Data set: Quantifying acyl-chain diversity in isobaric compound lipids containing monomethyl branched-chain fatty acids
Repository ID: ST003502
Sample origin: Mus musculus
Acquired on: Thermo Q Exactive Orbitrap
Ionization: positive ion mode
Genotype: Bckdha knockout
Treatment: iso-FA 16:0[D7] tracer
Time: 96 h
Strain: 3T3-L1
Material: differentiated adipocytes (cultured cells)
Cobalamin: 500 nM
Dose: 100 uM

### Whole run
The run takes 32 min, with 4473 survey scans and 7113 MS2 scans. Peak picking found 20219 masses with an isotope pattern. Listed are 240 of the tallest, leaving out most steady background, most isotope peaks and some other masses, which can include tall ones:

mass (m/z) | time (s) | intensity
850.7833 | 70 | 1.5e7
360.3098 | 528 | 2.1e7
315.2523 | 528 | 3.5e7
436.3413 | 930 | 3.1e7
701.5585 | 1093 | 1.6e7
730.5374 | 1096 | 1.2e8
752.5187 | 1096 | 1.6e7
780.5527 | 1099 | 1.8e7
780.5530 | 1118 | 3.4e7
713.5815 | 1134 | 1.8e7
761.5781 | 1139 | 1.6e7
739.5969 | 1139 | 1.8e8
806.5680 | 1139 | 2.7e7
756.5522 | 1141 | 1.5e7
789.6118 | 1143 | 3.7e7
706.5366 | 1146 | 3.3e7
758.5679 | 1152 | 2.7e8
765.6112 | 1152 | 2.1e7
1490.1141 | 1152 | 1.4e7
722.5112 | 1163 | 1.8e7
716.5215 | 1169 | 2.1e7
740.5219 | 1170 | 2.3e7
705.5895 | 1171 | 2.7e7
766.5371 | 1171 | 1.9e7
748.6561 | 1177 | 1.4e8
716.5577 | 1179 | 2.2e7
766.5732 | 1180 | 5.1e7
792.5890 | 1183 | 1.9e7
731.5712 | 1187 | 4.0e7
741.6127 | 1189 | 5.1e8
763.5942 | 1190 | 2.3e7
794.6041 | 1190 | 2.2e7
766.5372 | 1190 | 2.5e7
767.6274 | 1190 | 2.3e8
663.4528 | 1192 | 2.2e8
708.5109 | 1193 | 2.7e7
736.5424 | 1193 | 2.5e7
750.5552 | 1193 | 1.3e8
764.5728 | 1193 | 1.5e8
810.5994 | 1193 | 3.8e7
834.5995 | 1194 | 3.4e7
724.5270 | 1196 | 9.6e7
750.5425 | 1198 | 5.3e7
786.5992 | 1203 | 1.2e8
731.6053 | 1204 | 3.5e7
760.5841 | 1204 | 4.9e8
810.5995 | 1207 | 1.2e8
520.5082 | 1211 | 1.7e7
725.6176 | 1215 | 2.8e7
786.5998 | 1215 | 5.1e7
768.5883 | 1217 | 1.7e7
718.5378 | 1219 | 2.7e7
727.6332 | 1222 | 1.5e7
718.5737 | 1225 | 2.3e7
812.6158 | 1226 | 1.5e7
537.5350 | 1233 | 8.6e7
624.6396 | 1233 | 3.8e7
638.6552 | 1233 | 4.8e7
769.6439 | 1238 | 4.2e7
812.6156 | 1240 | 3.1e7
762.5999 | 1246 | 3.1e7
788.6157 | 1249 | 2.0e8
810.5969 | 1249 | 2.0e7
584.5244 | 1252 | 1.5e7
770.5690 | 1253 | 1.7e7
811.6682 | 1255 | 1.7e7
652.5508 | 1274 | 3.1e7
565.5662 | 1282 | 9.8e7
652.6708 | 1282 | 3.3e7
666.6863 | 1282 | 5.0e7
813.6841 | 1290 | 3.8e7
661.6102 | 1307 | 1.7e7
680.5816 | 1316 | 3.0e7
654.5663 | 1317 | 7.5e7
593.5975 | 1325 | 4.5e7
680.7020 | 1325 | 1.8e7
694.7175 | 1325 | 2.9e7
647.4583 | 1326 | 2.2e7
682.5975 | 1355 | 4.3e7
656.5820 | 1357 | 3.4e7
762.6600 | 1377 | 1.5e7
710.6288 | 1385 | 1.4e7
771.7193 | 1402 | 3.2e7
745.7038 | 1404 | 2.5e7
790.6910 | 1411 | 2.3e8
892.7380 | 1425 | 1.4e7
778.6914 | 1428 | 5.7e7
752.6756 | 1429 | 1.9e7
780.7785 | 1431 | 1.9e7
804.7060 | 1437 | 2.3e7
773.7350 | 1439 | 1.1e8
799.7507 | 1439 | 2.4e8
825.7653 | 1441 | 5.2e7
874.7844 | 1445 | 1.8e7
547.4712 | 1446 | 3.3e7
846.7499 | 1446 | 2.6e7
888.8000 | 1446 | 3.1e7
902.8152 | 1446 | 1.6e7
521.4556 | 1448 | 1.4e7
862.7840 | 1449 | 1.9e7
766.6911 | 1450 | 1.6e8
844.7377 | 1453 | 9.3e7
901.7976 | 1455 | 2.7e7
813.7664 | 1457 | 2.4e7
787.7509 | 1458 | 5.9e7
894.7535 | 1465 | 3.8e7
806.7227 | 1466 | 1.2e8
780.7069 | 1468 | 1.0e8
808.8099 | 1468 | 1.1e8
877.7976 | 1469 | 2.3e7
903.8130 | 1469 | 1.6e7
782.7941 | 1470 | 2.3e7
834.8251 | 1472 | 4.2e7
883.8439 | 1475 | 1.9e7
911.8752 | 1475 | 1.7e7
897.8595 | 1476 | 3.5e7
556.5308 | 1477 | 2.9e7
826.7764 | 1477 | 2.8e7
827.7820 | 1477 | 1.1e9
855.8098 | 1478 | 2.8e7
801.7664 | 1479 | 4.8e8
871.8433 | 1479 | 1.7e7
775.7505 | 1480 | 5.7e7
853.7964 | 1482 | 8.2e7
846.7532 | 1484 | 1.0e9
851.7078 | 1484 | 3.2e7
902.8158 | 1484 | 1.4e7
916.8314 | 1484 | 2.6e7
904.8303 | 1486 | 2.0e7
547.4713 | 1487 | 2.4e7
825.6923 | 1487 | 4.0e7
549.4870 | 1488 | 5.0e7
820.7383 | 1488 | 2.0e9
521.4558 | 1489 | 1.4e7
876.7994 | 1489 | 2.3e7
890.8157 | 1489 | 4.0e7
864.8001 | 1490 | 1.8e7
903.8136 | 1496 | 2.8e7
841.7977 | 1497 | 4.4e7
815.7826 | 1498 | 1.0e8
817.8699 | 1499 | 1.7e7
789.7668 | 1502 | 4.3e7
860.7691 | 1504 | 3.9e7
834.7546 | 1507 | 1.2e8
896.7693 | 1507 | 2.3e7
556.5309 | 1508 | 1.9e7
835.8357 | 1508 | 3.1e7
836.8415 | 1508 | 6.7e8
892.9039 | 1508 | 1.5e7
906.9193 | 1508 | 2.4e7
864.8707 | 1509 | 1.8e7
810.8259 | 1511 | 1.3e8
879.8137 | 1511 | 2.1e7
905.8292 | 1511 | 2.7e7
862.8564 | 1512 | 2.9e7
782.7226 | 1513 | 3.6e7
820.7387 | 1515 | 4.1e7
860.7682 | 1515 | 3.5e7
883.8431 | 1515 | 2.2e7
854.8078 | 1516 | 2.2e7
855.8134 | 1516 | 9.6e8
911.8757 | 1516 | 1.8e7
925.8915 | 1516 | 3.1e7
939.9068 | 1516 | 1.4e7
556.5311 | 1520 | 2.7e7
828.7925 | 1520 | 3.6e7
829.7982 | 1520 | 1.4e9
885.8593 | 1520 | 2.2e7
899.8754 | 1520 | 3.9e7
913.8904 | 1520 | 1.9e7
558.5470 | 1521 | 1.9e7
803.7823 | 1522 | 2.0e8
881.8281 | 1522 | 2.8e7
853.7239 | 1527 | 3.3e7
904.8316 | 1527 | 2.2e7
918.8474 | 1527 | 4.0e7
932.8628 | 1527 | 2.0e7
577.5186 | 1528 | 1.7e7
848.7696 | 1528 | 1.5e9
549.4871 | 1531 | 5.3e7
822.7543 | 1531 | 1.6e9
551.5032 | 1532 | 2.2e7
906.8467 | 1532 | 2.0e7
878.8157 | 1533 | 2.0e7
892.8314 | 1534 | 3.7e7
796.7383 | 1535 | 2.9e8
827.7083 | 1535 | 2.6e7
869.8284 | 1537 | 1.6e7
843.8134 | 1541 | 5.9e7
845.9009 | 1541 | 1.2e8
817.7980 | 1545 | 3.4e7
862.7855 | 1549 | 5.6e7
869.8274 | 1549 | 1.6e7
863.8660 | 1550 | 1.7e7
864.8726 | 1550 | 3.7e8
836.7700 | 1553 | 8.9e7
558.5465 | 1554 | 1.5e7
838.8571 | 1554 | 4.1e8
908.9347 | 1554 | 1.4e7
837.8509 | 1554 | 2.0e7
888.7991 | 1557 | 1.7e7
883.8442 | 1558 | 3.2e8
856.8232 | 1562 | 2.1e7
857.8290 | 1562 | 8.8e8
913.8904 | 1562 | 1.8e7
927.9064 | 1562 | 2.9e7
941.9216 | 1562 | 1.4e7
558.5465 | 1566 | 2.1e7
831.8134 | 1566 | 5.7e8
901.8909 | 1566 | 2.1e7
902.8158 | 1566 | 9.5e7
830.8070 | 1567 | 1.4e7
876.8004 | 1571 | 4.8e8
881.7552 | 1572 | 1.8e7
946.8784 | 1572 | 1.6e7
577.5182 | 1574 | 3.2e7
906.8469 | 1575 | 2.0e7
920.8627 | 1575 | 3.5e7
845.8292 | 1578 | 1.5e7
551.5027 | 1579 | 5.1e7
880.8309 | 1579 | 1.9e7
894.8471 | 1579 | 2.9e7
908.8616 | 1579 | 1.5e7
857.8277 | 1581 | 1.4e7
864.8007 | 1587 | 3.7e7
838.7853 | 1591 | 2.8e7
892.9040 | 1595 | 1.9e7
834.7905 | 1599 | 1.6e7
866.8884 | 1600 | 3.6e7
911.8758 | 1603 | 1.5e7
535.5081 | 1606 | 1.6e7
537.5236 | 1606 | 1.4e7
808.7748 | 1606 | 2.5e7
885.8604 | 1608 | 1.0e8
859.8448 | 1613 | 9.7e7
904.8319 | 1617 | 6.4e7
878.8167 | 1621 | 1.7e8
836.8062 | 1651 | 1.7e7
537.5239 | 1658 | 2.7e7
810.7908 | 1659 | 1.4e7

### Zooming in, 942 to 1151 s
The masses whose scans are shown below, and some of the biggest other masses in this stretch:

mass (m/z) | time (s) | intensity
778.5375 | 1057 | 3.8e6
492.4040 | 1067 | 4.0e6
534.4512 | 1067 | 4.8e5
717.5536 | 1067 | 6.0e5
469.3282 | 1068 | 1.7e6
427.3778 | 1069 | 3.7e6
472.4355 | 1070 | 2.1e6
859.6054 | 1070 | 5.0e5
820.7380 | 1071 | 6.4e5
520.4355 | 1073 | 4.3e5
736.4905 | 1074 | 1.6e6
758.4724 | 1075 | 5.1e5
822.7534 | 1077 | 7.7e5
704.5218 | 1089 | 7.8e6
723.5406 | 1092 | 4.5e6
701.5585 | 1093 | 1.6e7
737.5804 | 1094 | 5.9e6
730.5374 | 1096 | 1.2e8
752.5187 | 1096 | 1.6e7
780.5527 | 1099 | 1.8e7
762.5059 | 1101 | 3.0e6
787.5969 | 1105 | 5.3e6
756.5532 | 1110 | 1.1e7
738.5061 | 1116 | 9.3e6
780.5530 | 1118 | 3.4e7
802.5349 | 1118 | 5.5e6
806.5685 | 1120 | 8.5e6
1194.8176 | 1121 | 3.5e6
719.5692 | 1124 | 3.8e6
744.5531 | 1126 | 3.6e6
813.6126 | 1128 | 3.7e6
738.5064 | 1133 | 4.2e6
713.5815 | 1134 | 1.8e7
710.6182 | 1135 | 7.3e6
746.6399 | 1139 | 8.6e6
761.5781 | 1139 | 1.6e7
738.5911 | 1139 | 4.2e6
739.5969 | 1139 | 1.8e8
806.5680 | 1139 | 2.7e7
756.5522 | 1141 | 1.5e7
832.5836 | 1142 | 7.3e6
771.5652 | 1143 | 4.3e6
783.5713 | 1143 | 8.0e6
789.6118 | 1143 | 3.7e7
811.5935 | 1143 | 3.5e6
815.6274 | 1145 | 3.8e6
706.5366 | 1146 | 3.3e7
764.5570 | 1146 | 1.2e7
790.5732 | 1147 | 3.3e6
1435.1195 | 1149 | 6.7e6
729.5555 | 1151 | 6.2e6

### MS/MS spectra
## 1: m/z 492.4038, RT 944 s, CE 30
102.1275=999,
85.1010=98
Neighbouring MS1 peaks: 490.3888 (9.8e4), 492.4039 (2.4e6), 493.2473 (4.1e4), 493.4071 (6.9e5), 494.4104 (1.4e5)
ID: Best ion formula, uncertain: C30H54NO4+.
Fragment ions:
  85.1010 C6H13+

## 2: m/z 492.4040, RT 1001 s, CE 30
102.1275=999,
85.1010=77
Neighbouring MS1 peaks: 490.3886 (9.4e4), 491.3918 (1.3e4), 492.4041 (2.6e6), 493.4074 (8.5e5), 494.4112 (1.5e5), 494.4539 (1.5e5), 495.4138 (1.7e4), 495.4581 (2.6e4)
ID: Best ion formula, uncertain: C30H54NO4+.
Fragment ions:
  85.1010 C6H13+

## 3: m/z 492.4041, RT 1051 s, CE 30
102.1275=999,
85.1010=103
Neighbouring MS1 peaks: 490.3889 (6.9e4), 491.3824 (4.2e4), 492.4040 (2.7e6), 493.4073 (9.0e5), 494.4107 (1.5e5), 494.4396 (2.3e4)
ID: Best ion formula, uncertain: C30H54NO4+.
Fragment ions:
  85.1010 C6H13+

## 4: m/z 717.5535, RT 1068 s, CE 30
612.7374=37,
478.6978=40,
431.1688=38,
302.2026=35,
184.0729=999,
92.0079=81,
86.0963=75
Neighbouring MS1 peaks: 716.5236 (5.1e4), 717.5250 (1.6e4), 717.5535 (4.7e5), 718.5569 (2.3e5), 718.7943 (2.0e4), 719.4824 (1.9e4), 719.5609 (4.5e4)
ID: Ion C39H78N2O7P+, likely [M+H]+ of C39H77N2O7P; structure open.
Fragment ions:
  86.0963 C5H12N+
  184.0729 C5H15NO4P+

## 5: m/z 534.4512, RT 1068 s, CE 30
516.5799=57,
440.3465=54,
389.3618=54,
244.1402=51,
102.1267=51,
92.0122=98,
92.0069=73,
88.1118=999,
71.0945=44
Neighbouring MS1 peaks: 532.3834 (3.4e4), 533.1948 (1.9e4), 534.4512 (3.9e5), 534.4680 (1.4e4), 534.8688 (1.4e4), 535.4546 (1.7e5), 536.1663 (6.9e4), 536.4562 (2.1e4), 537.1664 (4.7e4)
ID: Tentative formulas, best first: C33H60NO4+, score 0.52. Assuming C33H60NO4+: fragment formulas: 389.3618 C23H49O4+, 102.1267 C6H16N+, 88.1118 C5H14N+. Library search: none.

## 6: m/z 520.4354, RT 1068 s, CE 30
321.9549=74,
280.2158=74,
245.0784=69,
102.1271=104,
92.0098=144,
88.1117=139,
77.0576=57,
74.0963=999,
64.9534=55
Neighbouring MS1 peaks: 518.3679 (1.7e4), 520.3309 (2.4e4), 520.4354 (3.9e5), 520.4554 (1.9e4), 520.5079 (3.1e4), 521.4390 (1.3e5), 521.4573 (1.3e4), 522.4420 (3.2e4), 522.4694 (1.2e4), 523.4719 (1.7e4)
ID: Best ion formula, uncertain: C32H58NO4+.

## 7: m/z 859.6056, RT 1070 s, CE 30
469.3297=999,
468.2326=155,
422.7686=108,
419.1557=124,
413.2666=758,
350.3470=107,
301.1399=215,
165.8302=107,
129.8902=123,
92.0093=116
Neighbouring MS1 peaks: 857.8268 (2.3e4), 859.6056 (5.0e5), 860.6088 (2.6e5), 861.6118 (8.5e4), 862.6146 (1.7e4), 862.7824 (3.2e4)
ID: Tentatively Diisononyl phthalate, CC(C)CCCCCCOC(=O)c1ccccc1C(=O)OCCCCCCC(C)C or a related isomer (C26H42O4, [2M+Na]+). This ion alone may not settle the call.
Fragment ions:
  301.1399 C16H22NaO4+
  469.3297 C30H45O4+

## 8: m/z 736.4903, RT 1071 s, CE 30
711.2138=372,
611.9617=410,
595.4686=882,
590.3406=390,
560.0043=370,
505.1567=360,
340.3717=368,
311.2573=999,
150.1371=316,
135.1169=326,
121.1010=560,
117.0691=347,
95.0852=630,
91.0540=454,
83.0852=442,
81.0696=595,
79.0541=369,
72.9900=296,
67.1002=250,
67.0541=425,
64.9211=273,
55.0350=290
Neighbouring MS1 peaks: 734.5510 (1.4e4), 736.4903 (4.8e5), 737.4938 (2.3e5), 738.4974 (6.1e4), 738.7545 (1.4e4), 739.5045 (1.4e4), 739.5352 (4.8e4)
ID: Fragments are those of a phosphatidylethanolamine. Mass fits PE 36:6, C41H70NO8P, as [M+H]+. Only the total of carbons and double bonds is known.
Fragment ions:
  67.0541 C5H7+
  79.0541 C6H7+
  81.0696 C6H9+
  83.0852 C6H11+
  91.0540 C7H7+
  95.0852 C7H11+
  117.0691 C9H9+
  121.1010 C9H13+
  135.1169 C10H15+
  311.2573 C19H35O3+

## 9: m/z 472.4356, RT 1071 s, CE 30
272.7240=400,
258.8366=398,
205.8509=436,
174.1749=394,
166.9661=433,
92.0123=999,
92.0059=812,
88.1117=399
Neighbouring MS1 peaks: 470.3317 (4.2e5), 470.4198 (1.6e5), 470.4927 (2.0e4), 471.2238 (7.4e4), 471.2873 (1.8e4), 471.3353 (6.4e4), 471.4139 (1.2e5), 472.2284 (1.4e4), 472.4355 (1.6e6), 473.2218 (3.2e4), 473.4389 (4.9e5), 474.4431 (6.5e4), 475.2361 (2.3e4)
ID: Best ion formula, uncertain: C28H58NO4+. Much of the strong signal is not assigned to this ion.

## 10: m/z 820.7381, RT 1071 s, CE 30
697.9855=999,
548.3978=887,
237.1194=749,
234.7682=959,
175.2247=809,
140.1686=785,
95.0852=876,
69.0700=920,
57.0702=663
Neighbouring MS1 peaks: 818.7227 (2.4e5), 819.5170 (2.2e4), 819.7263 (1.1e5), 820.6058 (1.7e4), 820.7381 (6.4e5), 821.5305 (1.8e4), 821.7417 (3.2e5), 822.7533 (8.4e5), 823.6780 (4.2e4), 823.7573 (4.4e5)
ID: The ion is C51H98NO6+. This scan alone may not settle the call. Much of the strong signal is not assigned to this ion.

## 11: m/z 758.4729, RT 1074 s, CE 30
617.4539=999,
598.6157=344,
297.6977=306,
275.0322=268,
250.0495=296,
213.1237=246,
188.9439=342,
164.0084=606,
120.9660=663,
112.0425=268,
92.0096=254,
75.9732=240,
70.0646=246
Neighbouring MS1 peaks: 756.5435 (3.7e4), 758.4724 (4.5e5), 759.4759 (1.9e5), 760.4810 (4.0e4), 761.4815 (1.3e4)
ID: Comes out with scan 8, and the two masses fit one molecule, C41H70NO8P, as [M+H]+ there and [M+Na]+ here. The ion is then C41H70NNaO8P+.
Fragment ions:
  70.0646 C4H8N+
  92.0096 C3H3NNaO+
  164.0084 C2H8NNaO4P+
  250.0495 C15H8NO3+

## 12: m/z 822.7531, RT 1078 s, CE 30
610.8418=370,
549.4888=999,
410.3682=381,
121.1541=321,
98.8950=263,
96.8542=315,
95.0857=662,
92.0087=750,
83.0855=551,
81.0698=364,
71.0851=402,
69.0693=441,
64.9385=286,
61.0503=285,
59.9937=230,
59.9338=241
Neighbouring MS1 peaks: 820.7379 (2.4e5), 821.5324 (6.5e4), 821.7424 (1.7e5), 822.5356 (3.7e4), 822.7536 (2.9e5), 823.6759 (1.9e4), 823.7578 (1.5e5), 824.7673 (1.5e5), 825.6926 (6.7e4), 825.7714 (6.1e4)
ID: The ion is C51H100NO6+. Much of the strong signal is not assigned to this ion.

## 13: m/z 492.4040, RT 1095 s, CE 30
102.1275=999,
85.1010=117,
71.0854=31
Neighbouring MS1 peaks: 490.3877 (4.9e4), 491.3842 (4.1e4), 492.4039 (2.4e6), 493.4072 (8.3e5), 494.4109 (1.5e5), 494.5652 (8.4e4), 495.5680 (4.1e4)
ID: Best ion formula, uncertain: C30H54NO4+.
Fragment ions:
  85.1010 C6H13+

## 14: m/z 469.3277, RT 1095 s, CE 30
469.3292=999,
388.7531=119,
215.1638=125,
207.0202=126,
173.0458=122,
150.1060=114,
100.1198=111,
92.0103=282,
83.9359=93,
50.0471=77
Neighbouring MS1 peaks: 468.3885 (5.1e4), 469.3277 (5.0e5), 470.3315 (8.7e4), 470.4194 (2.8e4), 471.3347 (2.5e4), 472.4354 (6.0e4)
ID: Best ion formula, uncertain: C28H46NaO4+. This ion alone may not settle the call.

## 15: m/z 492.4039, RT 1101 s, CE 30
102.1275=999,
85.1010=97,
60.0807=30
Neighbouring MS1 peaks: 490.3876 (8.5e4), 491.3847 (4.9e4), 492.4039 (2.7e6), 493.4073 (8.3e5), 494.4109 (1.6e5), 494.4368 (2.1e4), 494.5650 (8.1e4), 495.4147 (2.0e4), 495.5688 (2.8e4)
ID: Best ion formula, uncertain: C30H54NO4+.
Fragment ions:
  85.1010 C6H13+

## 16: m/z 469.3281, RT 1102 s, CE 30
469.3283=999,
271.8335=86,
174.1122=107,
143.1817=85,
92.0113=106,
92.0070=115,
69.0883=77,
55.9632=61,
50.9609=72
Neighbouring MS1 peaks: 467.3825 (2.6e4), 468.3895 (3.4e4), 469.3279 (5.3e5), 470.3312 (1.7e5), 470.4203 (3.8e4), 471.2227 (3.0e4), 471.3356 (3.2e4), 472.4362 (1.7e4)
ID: Best ion formula, uncertain: C28H46NaO4+. This ion alone may not settle the call.

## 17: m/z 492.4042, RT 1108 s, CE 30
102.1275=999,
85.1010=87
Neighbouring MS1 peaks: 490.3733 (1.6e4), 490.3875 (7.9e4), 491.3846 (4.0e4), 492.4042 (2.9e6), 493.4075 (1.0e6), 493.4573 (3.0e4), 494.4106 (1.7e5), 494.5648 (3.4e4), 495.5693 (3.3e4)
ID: Best ion formula, uncertain: C30H54NO4+.
Fragment ions:
  85.1010 C6H13+

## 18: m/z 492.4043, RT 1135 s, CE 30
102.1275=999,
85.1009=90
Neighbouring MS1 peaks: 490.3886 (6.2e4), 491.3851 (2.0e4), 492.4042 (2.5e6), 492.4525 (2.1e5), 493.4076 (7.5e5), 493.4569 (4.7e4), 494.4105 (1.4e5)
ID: Best ion formula, uncertain: C30H54NO4+.
Fragment ions:
  85.1009 C6H13+

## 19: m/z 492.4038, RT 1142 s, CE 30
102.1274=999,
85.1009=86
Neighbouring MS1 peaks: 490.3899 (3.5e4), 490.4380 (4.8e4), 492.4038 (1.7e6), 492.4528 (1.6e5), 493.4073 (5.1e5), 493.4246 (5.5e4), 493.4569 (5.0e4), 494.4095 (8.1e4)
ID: Best ion formula, uncertain: C30H54NO4+.
Fragment ions:
  85.1009 C6H13+

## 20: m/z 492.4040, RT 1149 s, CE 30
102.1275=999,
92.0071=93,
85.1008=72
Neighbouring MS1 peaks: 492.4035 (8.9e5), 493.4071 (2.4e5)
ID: Best ion formula, uncertain: C30H54NO4+.
Fragment ions:
  85.1008 C6H13+

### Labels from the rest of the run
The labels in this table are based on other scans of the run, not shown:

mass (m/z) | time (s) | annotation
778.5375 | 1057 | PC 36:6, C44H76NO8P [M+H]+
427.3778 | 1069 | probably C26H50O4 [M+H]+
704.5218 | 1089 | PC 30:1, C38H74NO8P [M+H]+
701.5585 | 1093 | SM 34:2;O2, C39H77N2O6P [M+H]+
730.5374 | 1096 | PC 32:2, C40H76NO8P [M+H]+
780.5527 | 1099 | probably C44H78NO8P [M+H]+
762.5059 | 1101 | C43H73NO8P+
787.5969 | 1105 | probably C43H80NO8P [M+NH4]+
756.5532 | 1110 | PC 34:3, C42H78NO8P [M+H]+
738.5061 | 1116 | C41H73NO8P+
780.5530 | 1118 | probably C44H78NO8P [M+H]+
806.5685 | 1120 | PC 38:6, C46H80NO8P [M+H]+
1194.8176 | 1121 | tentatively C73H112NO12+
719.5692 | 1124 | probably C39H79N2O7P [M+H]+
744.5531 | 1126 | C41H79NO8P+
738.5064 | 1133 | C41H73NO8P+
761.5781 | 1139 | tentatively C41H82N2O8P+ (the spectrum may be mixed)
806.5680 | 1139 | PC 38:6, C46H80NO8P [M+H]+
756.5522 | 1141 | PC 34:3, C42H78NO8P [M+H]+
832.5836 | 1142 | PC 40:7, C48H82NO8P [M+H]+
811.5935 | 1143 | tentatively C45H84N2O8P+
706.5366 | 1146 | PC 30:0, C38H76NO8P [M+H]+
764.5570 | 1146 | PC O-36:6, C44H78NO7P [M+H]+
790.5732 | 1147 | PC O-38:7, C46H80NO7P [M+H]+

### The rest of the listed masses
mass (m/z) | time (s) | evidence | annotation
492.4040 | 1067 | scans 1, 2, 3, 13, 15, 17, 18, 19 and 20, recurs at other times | tentatively C30H54NO4+ (perhaps background, or a peak's tail)
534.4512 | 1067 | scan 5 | no label
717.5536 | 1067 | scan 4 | probably C39H77N2O7P [M+H]+
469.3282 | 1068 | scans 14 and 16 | tentatively C28H46NaO4+
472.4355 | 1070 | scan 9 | tentatively C28H58NO4+ (the spectrum may be mixed)
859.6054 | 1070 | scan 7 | tentatively Diisononyl phthalate or an isomer, C26H42O4 [2M+Na]+, usually a lab contaminant
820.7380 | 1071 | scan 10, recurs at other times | probably C51H98NO6+ (the spectrum may be mixed) (perhaps background, or a peak's tail)
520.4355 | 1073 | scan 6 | tentatively C32H58NO4+
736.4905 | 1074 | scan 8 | PE 36:6, C41H70NO8P [M+H]+
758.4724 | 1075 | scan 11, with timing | probably [M+Na]+ of the molecule that gives 736.4905 (PE 36:6)
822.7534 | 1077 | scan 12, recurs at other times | probably C51H100NO6+ (the spectrum may be mixed) (perhaps background, or a peak's tail)
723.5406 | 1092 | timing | probably [M+Na]+ of the molecule that gives 701.5585 (SM 34:2;O2)
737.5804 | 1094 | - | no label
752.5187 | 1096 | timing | probably [M+Na]+ of the molecule that gives 730.5374 (PC 32:2)
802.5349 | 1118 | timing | probably [M+Na]+ of the molecule that gives 780.5530 (C44H78NO8P)
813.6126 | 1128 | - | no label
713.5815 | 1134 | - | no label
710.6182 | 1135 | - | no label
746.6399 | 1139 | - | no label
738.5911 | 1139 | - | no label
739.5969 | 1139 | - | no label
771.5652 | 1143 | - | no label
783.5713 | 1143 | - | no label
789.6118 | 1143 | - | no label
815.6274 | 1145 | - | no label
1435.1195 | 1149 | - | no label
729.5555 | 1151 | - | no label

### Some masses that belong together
- At 1074 s, 2 masses probably come from one molecule, PE 36:6 (C41H70NO8P): 736.4905 [M+H]+ and 758.4724 [M+Na]+.
- At 1093 s, 2 masses probably come from one molecule, SM 34:2;O2 (C39H77N2O6P): 701.5585 [M+H]+ and 723.5406 [M+Na]+.
- At 1096 s, 2 masses probably come from one molecule, PC 32:2 (C40H76NO8P): 730.5374 [M+H]+ and 752.5187 [M+Na]+.
- At 1118 s, 2 masses probably come from one molecule, C44H78NO8P: 780.5530 [M+H]+ and 802.5349 [M+Na]+.